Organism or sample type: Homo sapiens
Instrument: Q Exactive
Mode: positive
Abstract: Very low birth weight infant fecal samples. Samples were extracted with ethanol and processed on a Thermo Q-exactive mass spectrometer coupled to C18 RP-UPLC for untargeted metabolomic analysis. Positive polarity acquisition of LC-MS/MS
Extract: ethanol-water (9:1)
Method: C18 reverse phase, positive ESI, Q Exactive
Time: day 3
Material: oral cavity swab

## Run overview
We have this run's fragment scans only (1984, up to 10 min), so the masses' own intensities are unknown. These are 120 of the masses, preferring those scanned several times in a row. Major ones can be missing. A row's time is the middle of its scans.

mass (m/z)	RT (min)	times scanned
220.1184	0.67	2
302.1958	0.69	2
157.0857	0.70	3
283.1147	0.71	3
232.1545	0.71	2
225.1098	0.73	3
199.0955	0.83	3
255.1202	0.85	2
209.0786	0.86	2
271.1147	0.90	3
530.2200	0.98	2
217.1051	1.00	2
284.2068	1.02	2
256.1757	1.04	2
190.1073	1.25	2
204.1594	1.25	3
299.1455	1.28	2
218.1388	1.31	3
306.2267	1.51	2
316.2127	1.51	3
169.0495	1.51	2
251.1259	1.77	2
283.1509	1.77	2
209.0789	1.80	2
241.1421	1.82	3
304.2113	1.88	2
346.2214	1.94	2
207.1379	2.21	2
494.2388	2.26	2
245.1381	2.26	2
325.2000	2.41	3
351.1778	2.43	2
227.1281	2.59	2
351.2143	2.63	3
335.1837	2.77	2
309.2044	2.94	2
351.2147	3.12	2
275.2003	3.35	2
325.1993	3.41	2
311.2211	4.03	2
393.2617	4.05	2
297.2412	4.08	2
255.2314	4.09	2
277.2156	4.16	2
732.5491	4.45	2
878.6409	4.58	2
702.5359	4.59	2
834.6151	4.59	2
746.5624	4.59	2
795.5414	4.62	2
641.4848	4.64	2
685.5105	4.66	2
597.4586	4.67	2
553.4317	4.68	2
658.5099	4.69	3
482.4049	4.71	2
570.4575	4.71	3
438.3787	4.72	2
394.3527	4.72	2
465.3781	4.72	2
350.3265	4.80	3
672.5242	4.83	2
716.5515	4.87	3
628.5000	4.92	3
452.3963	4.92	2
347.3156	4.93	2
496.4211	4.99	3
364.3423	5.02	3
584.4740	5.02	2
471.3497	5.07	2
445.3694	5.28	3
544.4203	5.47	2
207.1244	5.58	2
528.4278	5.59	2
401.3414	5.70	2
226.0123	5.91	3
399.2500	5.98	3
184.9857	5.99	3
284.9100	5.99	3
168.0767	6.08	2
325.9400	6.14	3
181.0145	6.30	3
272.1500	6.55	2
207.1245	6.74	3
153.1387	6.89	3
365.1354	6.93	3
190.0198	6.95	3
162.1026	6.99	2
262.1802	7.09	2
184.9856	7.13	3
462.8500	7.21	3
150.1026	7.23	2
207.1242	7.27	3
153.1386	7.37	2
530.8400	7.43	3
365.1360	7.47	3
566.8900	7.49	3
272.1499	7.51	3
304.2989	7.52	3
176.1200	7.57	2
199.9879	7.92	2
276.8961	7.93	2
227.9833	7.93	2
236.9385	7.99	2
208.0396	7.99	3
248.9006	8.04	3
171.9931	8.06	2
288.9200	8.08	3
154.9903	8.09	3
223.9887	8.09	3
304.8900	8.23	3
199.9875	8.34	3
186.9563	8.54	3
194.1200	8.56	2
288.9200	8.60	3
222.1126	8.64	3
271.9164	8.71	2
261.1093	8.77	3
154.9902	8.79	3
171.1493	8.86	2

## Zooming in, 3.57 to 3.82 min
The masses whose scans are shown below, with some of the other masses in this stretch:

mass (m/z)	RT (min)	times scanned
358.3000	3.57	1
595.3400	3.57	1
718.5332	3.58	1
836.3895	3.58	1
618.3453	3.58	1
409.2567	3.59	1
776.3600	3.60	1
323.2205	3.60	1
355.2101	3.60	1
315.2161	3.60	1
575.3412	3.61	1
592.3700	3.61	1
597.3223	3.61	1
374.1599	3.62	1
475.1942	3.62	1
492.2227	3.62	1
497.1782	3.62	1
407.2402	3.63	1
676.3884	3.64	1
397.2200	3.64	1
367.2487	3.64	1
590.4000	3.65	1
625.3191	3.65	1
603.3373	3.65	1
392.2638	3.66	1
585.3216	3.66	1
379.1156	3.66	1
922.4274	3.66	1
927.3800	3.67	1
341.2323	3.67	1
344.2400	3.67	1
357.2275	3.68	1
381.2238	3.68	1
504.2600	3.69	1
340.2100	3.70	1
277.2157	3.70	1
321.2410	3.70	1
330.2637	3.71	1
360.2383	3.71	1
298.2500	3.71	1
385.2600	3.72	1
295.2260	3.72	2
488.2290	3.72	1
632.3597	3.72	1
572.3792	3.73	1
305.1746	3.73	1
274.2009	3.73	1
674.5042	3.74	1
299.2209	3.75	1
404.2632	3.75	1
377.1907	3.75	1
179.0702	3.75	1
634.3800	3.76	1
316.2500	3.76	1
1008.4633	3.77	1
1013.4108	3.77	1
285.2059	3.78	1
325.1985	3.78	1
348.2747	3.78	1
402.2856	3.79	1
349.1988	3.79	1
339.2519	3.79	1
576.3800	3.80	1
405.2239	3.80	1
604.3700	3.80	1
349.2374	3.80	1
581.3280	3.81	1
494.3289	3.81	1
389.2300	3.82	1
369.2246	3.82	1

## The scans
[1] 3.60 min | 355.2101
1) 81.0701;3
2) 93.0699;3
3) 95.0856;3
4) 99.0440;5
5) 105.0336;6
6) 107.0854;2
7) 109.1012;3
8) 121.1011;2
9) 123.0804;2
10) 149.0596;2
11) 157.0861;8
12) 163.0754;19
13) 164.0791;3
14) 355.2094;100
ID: Ion formula probably C19H31O6+. Another ion of the same compound would help confirm this.
Peak formulas, by exact mass: 81.0701 C6H9+; 93.0699 C7H9+; 95.0856 C7H11+; 99.0440 C5H7O2+; 105.0336 C7H5O+; 107.0854 C8H11+; 109.1012 C8H13+; 121.1011 C9H13+; 123.0804 C8H11O+; 149.0596 C9H9O2+; 157.0861 C8H13O3+; 163.0754 C10H11O2+; 355.2094 C19H31O6+ (precursor)

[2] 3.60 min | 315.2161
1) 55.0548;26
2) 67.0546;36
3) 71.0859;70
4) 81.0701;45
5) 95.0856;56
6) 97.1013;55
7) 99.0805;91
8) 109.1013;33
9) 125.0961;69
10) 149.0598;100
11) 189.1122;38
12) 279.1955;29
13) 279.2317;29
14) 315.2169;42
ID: Ion C17H31O5+, likely [M+H]+ of C17H30O5; structure open.
Peak formulas, by exact mass: 55.0548 C4H7+; 67.0546 C5H7+; 71.0859 C5H11+; 81.0701 C6H9+; 95.0856 C7H11+; 97.1013 C7H13+; 99.0805 C6H11O+; 109.1013 C8H13+; 125.0961 C8H13O+; 149.0598 C9H9O2+; 189.1122 C9H17O4+; 279.1955 C17H27O3+ loss of 2 H2O; 315.2169 C17H31O5+ (precursor)

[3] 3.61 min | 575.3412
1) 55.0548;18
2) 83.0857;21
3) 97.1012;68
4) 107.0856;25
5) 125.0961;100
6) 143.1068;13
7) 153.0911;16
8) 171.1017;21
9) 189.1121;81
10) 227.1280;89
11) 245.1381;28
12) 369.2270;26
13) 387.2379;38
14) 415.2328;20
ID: Ion formula probably C29H51O11+.
Peak formulas, by exact mass: 55.0548 C4H7+; 83.0857 C6H11+; 97.1012 C7H13+; 107.0856 C8H11+; 125.0961 C8H13O+; 143.1068 C8H15O2+; 153.0911 C9H13O2+; 171.1017 C9H15O3+; 189.1121 C9H17O4+; 227.1280 C12H19O4+; 245.1381 C12H21O5+; 369.2270 C20H33O6+; 387.2379 C20H35O7+; 415.2328 C21H35O8+

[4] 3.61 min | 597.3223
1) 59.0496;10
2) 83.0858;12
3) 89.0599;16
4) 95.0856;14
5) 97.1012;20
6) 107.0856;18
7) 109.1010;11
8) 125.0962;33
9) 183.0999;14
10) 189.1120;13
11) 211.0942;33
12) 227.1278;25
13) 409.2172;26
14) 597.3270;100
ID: Ion formula probably C29H50NaO11+.
Peak formulas, by exact mass: 59.0496 C3H7O+; 83.0858 C6H11+; 89.0599 C4H9O2+; 95.0856 C7H11+; 97.1012 C7H13+; 107.0856 C8H11+; 109.1010 C8H13+; 125.0962 C8H13O+; 183.0999 C8H16NaO3+; 189.1120 C9H17O4+; 211.0942 C9H16NaO4+; 227.1278 C12H19O4+; 409.2172 C20H34NaO7+; 597.3270 C29H50NaO11+ (precursor)

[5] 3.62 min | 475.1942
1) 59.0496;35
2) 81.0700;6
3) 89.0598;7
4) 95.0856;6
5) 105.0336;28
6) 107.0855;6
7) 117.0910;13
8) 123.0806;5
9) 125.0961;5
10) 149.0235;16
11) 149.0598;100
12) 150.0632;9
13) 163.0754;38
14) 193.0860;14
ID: Tentatively O=C(OCCOCCOCCOCCOCCOC(=O)c1ccccc1)C(=O)c1ccccc1 or a related isomer (C25H30O9, [M+H]+).
Chance of each structure for C25H30O9 [M+H]+: O=C(OCCOCCOCCOCCOCCOC(=O)c1ccccc1)C(=O)c1ccccc1: 16%; other: 84%
Peak formulas, by exact mass: 59.0496 C3H7O+; 81.0700 C6H9+; 89.0598 C4H9O2+; 95.0856 C7H11+; 105.0336 C7H5O+; 107.0855 C8H11+; 117.0910 C6H13O2+; 123.0806 C8H11O+; 125.0961 C8H13O+; 149.0235 C8H5O3+; 149.0598 C9H9O2+; 163.0754 C10H11O2+; 193.0860 C11H13O3+

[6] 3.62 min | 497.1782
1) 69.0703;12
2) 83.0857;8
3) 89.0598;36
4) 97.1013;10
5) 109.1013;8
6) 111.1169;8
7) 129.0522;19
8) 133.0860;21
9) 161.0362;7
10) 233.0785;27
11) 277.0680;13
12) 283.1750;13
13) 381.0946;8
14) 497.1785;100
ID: Elutes with scan 5, and the two masses fit one molecule, C25H30O9, as [M+H]+ there and [M+Na]+ here. So this ion is probably C25H30NaO9+.
Peak formulas, by exact mass: 69.0703 C5H9+; 83.0857 C6H11+; 89.0598 C4H9O2+; 97.1013 C7H13+; 109.1013 C8H13+; 111.1169 C8H15+; 129.0522 C4H10NaO3+; 133.0860 C6H13O3+; 233.0785 C11H14NaO4+; 277.0680 C12H14NaO6+; 381.0946 C19H18NaO7+; 497.1785 C25H30NaO9+ (precursor)

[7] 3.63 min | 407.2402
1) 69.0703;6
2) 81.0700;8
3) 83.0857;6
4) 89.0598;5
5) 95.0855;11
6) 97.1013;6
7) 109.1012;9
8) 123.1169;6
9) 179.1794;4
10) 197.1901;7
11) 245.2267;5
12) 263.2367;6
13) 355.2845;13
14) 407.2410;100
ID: Ion formula probably C21H36NaO6+.
Peak formulas, by exact mass: 69.0703 C5H9+; 81.0700 C6H9+; 83.0857 C6H11+; 95.0855 C7H11+; 97.1013 C7H13+; 109.1012 C8H13+; 123.1169 C9H15+; 179.1794 C13H23+; 197.1901 C13H25O+; 245.2267 C18H29+; 407.2410 C21H36NaO6+ (precursor)

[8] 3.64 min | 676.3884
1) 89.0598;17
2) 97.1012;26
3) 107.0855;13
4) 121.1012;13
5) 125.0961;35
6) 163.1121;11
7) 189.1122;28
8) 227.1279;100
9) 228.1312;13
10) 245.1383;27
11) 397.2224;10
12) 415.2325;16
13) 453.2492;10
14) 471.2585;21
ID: Small ions: 121.1012 C9H13+, 107.0855 C8H11+, 97.1012 C7H13+, 89.0598 C4H9O2+.

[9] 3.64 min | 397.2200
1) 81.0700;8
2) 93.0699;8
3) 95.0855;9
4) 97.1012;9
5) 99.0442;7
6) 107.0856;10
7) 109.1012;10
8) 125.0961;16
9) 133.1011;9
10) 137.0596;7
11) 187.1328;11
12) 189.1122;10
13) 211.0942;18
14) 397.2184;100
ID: Ion formula probably C19H34NaO7+. Another ion of the same compound would help confirm this.
Peak formulas, by exact mass: 81.0700 C6H9+; 93.0699 C7H9+; 95.0855 C7H11+; 97.1012 C7H13+; 99.0442 C5H7O2+; 107.0856 C8H11+; 109.1012 C8H13+; 125.0961 C8H13O+; 133.1011 C10H13+; 137.0596 C8H9O2+; 187.1328 C10H19O3+; 189.1122 C9H17O4+; 211.0942 C9H16NaO4+; 397.2184 C19H34NaO7+ (precursor)

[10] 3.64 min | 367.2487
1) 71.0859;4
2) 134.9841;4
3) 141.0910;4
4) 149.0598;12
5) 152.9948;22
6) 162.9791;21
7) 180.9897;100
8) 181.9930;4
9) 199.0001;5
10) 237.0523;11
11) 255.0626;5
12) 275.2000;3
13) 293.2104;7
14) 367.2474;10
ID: Ion formula probably C21H35O5+. This scan alone may not settle the call. Much of the strong signal is not assigned to this ion.

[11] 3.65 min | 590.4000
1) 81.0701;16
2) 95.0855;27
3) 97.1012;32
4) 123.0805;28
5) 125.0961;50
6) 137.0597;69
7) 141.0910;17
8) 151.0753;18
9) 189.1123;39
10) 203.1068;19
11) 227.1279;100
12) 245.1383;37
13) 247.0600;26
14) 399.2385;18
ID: Small ions: 97.1012 C7H13+, 95.0855 C7H11+, 81.0701 C6H9+.

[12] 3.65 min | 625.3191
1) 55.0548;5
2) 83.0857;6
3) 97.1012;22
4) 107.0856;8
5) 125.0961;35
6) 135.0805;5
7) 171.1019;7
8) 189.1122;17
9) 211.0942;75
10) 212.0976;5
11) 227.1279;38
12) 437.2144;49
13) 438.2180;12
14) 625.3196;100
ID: Ion formula probably C30H50NaO12+.
Peak formulas, by exact mass: 55.0548 C4H7+; 83.0857 C6H11+; 97.1012 C7H13+; 107.0856 C8H11+; 125.0961 C8H13O+; 135.0805 C9H11O+; 171.1019 C9H15O3+; 189.1122 C9H17O4+; 211.0942 C9H16NaO4+; 227.1279 C12H19O4+; 625.3196 C30H50NaO12+ (precursor)

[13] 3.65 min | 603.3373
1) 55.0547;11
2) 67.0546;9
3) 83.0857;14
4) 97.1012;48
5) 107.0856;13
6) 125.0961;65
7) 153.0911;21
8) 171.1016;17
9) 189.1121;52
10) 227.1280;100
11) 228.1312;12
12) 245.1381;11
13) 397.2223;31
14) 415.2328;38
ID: Ion formula probably C30H51O12+.
Peak formulas, by exact mass: 55.0547 C4H7+; 67.0546 C5H7+; 83.0857 C6H11+; 97.1012 C7H13+; 107.0856 C8H11+; 125.0961 C8H13O+; 153.0911 C9H13O2+; 171.1016 C9H15O3+; 189.1121 C9H17O4+; 227.1280 C12H19O4+; 245.1381 C12H21O5+; 397.2223 C21H33O7+; 415.2328 C21H35O8+

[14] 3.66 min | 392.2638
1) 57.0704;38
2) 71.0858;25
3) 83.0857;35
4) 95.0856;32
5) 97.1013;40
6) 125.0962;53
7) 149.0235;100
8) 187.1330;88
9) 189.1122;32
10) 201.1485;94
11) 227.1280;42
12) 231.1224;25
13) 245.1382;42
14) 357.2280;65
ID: Ion formula probably C19H38NO7+.
Peak formulas, by exact mass: 57.0704 C4H9+; 71.0858 C5H11+; 83.0857 C6H11+; 95.0856 C7H11+; 97.1013 C7H13+; 125.0962 C8H13O+; 149.0235 C8H5O3+; 187.1330 C10H19O3+; 189.1122 C9H17O4+; 201.1485 C11H21O3+; 231.1224 C11H19O5+; 245.1382 C12H21O5+; 357.2280 C19H33O6+ loss of H2O + NH3

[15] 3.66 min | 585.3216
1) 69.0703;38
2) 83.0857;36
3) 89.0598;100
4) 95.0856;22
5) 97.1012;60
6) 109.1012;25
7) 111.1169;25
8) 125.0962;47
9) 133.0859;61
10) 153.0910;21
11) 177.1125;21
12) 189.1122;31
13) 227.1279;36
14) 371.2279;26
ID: Ion formula probably C30H49O11+.
Peak formulas, by exact mass: 69.0703 C5H9+; 83.0857 C6H11+; 89.0598 C4H9O2+; 95.0856 C7H11+; 97.1012 C7H13+; 109.1012 C8H13+; 111.1169 C8H15+; 125.0962 C8H13O+; 133.0859 C6H13O3+; 153.0910 C9H13O2+; 177.1125 C8H17O4+; 189.1122 C9H17O4+; 227.1279 C12H19O4+; 371.2279 C16H35O9+

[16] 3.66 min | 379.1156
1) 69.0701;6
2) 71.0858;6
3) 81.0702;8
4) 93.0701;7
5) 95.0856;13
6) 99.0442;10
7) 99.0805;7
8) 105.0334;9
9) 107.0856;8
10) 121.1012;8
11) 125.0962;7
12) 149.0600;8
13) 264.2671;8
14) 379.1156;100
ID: Ion C20H20NaO6+, likely [M+Na]+ of C20H20O6; structure open.
Chance of each structure for C20H20O6 [M+Na]+: Pluviatilol, COc1cc(C2OCC3C(c4ccc5c(c4)OCO5)OCC23)ccc1O: 15%; other: 85%
Peak formulas, by exact mass: 69.0701 C5H9+; 71.0858 C5H11+; 81.0702 C6H9+; 93.0701 C7H9+; 95.0856 C7H11+; 99.0442 C5H7O2+; 99.0805 C6H11O+; 105.0334 C7H5O+; 107.0856 C8H11+; 121.1012 C9H13+; 125.0962 C8H13O+; 149.0600 C9H9O2+; 379.1156 C20H20NaO6+ (precursor)

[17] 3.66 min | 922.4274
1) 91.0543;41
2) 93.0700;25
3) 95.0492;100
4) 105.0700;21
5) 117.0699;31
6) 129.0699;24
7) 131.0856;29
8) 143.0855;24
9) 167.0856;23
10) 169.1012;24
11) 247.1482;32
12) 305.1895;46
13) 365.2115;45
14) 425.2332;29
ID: Small ions: 169.1012 C13H13+, 143.0855 C11H11+, 131.0856 C10H11+, 129.0699 C10H9+, 117.0699 C9H9+, 105.0700 C8H9+, 93.0700 C7H9+, 91.0543 C7H7+.

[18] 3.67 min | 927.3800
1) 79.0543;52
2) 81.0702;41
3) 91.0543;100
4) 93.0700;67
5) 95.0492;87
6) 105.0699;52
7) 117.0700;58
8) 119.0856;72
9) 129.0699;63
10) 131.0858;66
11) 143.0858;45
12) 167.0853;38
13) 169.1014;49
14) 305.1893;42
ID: Small ions: 169.1014 C13H13+, 143.0858 C11H11+, 131.0858 C10H11+, 129.0699 C10H9+, 119.0856 C9H11+, 117.0700 C9H9+, 105.0699 C8H9+, 93.0700 C7H9+, 91.0543 C7H7+, 81.0702 C6H9+, 79.0543 C6H7+.

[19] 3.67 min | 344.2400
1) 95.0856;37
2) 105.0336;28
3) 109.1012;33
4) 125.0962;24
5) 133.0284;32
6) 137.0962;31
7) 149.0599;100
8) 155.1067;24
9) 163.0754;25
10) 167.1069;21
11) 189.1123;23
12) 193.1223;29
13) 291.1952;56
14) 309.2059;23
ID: Ion formula probably C18H34NO5+. This scan alone may not settle the call.
Peak formulas, by exact mass: 95.0856 C7H11+; 105.0336 C7H5O+; 109.1012 C8H13+; 125.0962 C8H13O+; 133.0284 C8H5O2+; 137.0962 C9H13O+; 149.0599 C9H9O2+; 155.1067 C9H15O2+; 163.0754 C10H11O2+; 167.1069 C10H15O2+; 189.1123 C9H17O4+; 291.1952 C18H27O3+ loss of 2 H2O + NH3; 309.2059 C18H29O4+ loss of H2O + NH3

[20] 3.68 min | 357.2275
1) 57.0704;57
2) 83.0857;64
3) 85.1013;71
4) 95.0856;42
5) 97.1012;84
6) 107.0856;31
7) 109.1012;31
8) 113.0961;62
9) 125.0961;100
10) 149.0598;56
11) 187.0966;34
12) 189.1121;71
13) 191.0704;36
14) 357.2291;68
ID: Ranked ion formulas (unconfirmed): C19H33O6+, score 0.63. The first would be C19H32O6 as [M+H]+. Under C19H33O6+: assigned ions: 191.0704 C11H11O3+, 189.1121 C9H17O4+, 187.0966 C9H15O4+, 149.0598 C9H9O2+, 125.0961 C8H13O+, 113.0961 C7H13O+, 109.1012 C8H13+, 107.0856 C8H11+, 97.1012 C7H13+, 95.0856 C7H11+, 85.1013 C6H13+, 83.0857 C6H11+, 57.0704 C4H9+.

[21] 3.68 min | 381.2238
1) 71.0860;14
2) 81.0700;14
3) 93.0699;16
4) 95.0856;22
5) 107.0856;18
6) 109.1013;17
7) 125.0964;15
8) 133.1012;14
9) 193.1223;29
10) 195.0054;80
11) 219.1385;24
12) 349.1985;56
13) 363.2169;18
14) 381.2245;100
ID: Ion formula probably C19H34NaO6+. Another ion of the same compound would help confirm this.
Peak formulas, by exact mass: 71.0860 C5H11+; 81.0700 C6H9+; 93.0699 C7H9+; 95.0856 C7H11+; 107.0856 C8H11+; 109.1013 C8H13+; 125.0964 C8H13O+; 133.1012 C10H13+; 193.1223 C12H17O2+; 349.1985 C18H30NaO5+ loss of CH4O; 363.2169 C19H32NaO5+ loss of H2O; 381.2245 C19H34NaO6+ (precursor)

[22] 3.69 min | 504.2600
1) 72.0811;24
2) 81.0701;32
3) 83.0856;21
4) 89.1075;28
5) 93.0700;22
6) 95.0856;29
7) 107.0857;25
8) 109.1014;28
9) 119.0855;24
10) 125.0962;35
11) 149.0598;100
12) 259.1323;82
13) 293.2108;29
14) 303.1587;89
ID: Ranked ion formulas (unconfirmed): C27H38NO8+, score 0.39. Small ions: 119.0855 C9H11+, 109.1014 C8H13+, 107.0857 C8H11+, 95.0856 C7H11+, 93.0700 C7H9+, 89.1075 C4H13N2+, 83.0856 C6H11+, 81.0701 C6H9+, 72.0811 C4H10N+.

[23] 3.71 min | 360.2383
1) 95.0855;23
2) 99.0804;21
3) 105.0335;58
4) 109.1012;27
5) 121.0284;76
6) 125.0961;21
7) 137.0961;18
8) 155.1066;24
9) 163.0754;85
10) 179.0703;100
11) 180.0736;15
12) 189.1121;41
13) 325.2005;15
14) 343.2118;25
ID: Ion formula probably C18H34NO6+.
Peak formulas, by exact mass: 95.0855 C7H11+; 99.0804 C6H11O+; 105.0335 C7H5O+; 109.1012 C8H13+; 121.0284 C7H5O2+; 125.0961 C8H13O+; 137.0961 C9H13O+; 155.1066 C9H15O2+; 163.0754 C10H11O2+; 179.0703 C10H11O3+; 189.1121 C9H17O4+; 325.2005 C18H29O5+ loss of H2O + NH3; 343.2118 C18H31O6+ loss of NH3

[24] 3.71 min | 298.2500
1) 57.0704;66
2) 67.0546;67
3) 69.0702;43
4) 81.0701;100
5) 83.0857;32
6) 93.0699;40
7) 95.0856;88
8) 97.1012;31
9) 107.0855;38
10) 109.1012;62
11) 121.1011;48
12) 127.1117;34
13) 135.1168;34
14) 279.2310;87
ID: Small ions: 135.1168 C10H15+, 121.1011 C9H13+, 109.1012 C8H13+, 107.0855 C8H11+, 97.1012 C7H13+, 95.0856 C7H11+, 93.0699 C7H9+, 83.0857 C6H11+, 81.0701 C6H9+, 69.0702 C5H9+, 67.0546 C5H7+, 57.0704 C4H9+.

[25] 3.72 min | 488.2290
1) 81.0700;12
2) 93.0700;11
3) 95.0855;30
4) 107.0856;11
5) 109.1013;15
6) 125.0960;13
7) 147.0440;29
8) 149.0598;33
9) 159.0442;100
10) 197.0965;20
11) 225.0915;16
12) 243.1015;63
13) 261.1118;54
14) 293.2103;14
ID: Ranked ion formulas (unconfirmed): C26H34NO8+, score 0.23. Small ions: 109.1013 C8H13+, 107.0856 C8H11+, 95.0855 C7H11+, 93.0700 C7H9+, 81.0700 C6H9+.

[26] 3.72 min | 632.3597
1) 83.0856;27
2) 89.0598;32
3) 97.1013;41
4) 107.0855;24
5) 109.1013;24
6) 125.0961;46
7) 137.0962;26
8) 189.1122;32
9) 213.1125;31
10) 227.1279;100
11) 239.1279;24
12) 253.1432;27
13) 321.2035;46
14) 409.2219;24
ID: Ion formula probably C29H55NNaO12+. Another ion of the same compound would help confirm this.
Peak formulas, by exact mass: 83.0856 C6H11+; 89.0598 C4H9O2+; 97.1013 C7H13+; 107.0855 C8H11+; 109.1013 C8H13+; 125.0961 C8H13O+; 137.0962 C9H13O+; 189.1122 C9H17O4+; 213.1125 C11H17O4+; 227.1279 C12H19O4+; 239.1279 C13H19O4+; 409.2219 C20H34NaO7+

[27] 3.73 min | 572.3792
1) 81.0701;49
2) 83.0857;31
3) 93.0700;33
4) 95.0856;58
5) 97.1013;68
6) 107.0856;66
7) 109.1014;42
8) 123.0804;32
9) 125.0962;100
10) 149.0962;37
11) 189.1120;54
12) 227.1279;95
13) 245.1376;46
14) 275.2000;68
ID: Ion C30H54NO9+, likely [M+NH4]+ of C30H50O9; structure open. This scan alone may not settle the call.
Peak formulas, by exact mass: 81.0701 C6H9+; 83.0857 C6H11+; 93.0700 C7H9+; 95.0856 C7H11+; 97.1013 C7H13+; 107.0856 C8H11+; 109.1014 C8H13+; 123.0804 C8H11O+; 125.0962 C8H13O+; 149.0962 C10H13O+; 189.1120 C9H17O4+; 227.1279 C12H19O4+; 245.1376 C12H21O5+; 275.2000 C18H27O2+

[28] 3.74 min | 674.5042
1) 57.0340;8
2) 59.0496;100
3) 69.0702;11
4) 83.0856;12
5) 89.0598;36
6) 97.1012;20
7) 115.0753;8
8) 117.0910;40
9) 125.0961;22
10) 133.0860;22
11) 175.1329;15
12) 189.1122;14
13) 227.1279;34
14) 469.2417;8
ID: [M+NH4]+ of C33H68O12, probably PPG (11), CC(O)COC(C)COC(C)COC(C)COC(C)COC(C)COC(C)COC(C)COC(C)COC(C)COC(C)CO. Class: Organooxygen compounds.
Chance of each structure for C33H68O12 [M+NH4]+: PPG (11), CC(O)COC(C)COC(C)COC(C)COC(C)COC(C)COC(C)COC(C)COC(C)COC(C)COC(C)CO: 88%; other: 12%
Peak formulas, by exact mass: 57.0340 C3H5O+; 59.0496 C3H7O+; 69.0702 C5H9+; 83.0856 C6H11+; 89.0598 C4H9O2+; 97.1012 C7H13+; 115.0753 C6H11O2+; 117.0910 C6H13O2+; 125.0961 C8H13O+; 133.0860 C6H13O3+; 175.1329 C9H19O3+; 189.1122 C9H17O4+; 227.1279 C12H19O4+

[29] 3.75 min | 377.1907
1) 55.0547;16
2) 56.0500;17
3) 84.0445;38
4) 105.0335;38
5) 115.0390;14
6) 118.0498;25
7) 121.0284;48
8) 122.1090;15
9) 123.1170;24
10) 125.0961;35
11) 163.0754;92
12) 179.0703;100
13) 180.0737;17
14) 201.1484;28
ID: Small ions: 123.1170 C9H15+, 118.0498 C4H8NO3+, 115.0390 C5H7O3+, 84.0445 C4H6NO+, 56.0500 C3H6N+, 55.0547 C4H7+.

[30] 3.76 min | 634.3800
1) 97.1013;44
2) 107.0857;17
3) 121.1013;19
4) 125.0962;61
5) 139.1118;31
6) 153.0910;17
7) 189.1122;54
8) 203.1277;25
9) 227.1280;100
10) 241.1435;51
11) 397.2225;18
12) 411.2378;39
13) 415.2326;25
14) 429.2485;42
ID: Ion formula probably C31H56NO12+.
Peak formulas, by exact mass: 97.1013 C7H13+; 107.0857 C8H11+; 121.1013 C9H13+; 125.0962 C8H13O+; 139.1118 C9H15O+; 153.0910 C9H13O2+; 189.1122 C9H17O4+; 203.1277 C10H19O4+; 227.1280 C12H19O4+; 241.1435 C13H21O4+; 397.2225 C21H33O7+; 411.2378 C22H35O7+; 415.2326 C21H35O8+; 429.2485 C22H37O8+

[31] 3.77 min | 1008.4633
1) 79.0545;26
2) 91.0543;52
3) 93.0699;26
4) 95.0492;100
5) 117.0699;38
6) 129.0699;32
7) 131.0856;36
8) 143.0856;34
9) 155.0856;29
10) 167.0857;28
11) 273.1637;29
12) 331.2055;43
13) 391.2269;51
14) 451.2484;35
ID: Small ions: 155.0856 C12H11+, 143.0856 C11H11+, 131.0856 C10H11+, 129.0699 C10H9+, 117.0699 C9H9+, 93.0699 C7H9+, 91.0543 C7H7+, 79.0545 C6H7+.

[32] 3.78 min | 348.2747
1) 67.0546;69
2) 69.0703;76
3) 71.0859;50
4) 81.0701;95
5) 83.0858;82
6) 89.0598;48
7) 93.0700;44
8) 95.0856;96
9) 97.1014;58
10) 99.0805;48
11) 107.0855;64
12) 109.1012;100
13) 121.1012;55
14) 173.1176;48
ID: Ion C18H38NO5+, likely [M+NH4]+ of C18H34O5; structure open.
Peak formulas, by exact mass: 67.0546 C5H7+; 69.0703 C5H9+; 71.0859 C5H11+; 81.0701 C6H9+; 83.0858 C6H11+; 93.0700 C7H9+; 95.0856 C7H11+; 97.1014 C7H13+; 99.0805 C6H11O+; 107.0855 C8H11+; 109.1012 C8H13+; 121.1012 C9H13+; 173.1176 C9H17O3+

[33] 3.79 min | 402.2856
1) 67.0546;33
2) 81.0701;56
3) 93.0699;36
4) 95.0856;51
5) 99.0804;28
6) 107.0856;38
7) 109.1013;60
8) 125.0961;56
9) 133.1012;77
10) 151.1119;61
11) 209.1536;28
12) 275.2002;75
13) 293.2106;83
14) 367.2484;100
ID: Ion C21H40NO6+, likely [M+NH4]+ of C21H36O6; structure open.
Peak formulas, by exact mass: 67.0546 C5H7+; 81.0701 C6H9+; 93.0699 C7H9+; 95.0856 C7H11+; 99.0804 C6H11O+; 107.0856 C8H11+; 109.1013 C8H13+; 125.0961 C8H13O+; 133.1012 C10H13+; 151.1119 C10H15O+; 209.1536 C13H21O2+; 275.2002 C18H27O2+; 293.2106 C18H29O3+; 367.2484 C21H35O5+ loss of H2O + NH3

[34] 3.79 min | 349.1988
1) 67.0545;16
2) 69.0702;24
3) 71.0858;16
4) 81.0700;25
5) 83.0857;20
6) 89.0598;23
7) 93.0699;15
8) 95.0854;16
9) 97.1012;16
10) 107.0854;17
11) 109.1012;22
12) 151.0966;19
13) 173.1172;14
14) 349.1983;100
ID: The ion is C18H30NaO5+. Another ion of the same compound would help confirm this.
Peak formulas, by exact mass: 67.0545 C5H7+; 69.0702 C5H9+; 71.0858 C5H11+; 81.0700 C6H9+; 83.0857 C6H11+; 93.0699 C7H9+; 95.0854 C7H11+; 97.1012 C7H13+; 107.0854 C8H11+; 109.1012 C8H13+; 151.0966 C6H15O4+; 173.1172 C9H17O3+; 349.1983 C18H30NaO5+ (precursor)

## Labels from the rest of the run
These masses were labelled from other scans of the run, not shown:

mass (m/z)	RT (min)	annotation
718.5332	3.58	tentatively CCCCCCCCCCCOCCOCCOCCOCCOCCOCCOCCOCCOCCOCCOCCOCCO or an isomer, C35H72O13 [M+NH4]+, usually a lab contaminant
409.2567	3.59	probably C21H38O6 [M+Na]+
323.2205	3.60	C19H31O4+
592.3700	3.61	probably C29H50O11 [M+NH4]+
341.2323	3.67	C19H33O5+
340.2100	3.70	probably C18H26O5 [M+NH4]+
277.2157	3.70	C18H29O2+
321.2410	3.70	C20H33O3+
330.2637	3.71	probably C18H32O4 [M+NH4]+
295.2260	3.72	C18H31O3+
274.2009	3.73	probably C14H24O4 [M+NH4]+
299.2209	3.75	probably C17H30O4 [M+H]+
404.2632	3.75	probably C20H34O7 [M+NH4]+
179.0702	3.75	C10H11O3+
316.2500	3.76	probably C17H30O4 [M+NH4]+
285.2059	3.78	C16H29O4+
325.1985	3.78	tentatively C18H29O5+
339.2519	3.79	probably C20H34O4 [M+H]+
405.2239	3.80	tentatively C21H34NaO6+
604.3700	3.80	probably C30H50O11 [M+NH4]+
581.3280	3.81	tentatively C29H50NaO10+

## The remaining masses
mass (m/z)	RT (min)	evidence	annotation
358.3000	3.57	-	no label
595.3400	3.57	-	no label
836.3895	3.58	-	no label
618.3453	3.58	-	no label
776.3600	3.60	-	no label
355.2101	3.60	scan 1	tentatively C19H31O6+
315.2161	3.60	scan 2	probably C17H30O5 [M+H]+
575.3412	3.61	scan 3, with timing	probably [M+H]+ of the molecule that gives 592.3700 (C29H50O11)
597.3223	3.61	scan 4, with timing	probably [M+Na]+ of the molecule that gives 592.3700 (C29H50O11)
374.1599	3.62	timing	probably [M+NH4]+ of the molecule that gives 379.1156 (C20H20O6)
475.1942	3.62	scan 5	tentatively O=C(OCCOCCOCCOCCOCCOC(=O)c1ccccc1)C(=O)c1ccccc1 or an isomer, C25H30O9 [M+H]+, usually a lab contaminant
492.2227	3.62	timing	probably [M+NH4]+ of the molecule that gives 475.1942 (C25H30O9), usually a lab contaminant
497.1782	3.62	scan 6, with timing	probably [M+Na]+ of the molecule that gives 475.1942 (C25H30O9), usually a lab contaminant
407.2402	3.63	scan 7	tentatively C21H36NaO6+
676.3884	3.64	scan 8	no label
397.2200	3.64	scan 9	tentatively C19H34NaO7+
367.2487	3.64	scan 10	tentatively C21H35O5+ (the spectrum may be mixed)
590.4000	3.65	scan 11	no label
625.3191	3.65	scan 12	tentatively C30H50NaO12+
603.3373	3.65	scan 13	tentatively C30H51O12+
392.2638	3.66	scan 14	tentatively C19H38NO7+
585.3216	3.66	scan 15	tentatively C30H49O11+
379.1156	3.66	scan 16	probably C20H20O6 [M+Na]+
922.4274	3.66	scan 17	no label
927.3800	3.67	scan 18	no label
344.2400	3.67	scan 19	tentatively C18H34NO5+
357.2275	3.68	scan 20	no label
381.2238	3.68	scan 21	tentatively C19H34NaO6+
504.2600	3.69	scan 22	no label
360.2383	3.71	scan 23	tentatively C18H34NO6+
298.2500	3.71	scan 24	no label
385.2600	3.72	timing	probably [M+H]+ of the molecule that gives 402.2856 (C21H36O6)
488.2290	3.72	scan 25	no label
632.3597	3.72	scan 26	tentatively C29H55NNaO12+
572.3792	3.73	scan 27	probably C30H50O9 [M+NH4]+
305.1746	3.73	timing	probably [M+H-H2O]+ of the molecule that gives 340.2100 (C18H26O5)
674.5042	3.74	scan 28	likely PPG (11), C33H68O12 [M+NH4]+, usually a lab contaminant
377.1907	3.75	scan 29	no label
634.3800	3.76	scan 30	tentatively C31H56NO12+
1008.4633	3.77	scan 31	no label
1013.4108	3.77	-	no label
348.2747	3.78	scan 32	probably C18H34O5 [M+NH4]+
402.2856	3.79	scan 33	probably C21H36O6 [M+NH4]+
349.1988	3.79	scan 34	probably C18H30NaO5+
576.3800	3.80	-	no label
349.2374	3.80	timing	probably [M+H-2H2O]+ of the molecule that gives 402.2856 (C21H36O6)
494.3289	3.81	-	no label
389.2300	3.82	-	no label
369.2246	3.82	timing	probably [M+H-H2O]+ of the molecule that gives 404.2632 (C20H34O7)

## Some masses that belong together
- At 3.61 min, 3 masses probably come from one molecule, C29H50O11: 592.3700 [M+NH4]+, 575.3412 [M+H]+ and 597.3223 [M+Na]+.
- At 3.62 min, 3 masses probably come from one molecule, tentatively O=C(OCCOCCOCCOCCOCCOC(=O)c1ccccc1)C(=O)c1ccccc1 or an isomer (C25H30O9), usually a lab contaminant: 475.1942 [M+H]+, 497.1782 [M+Na]+ and 492.2227 [M+NH4]+.
- At 3.66 min, 2 masses probably come from one molecule, C20H20O6: 379.1156 [M+Na]+ and 374.1599 [M+NH4]+.
- At 3.70 min, 2 masses probably come from one molecule, C18H26O5: 340.2100 [M+NH4]+ and 305.1746 [M+H-H2O]+.
- At 3.75 min, 2 masses probably come from one molecule, C20H34O7: 404.2632 [M+NH4]+ and 369.2246 [M+H-H2O]+.
- At 3.79 min, 3 masses probably come from one molecule, C21H36O6: 402.2856 [M+NH4]+, 385.2600 [M+H]+ and 349.2374 [M+H-2H2O]+.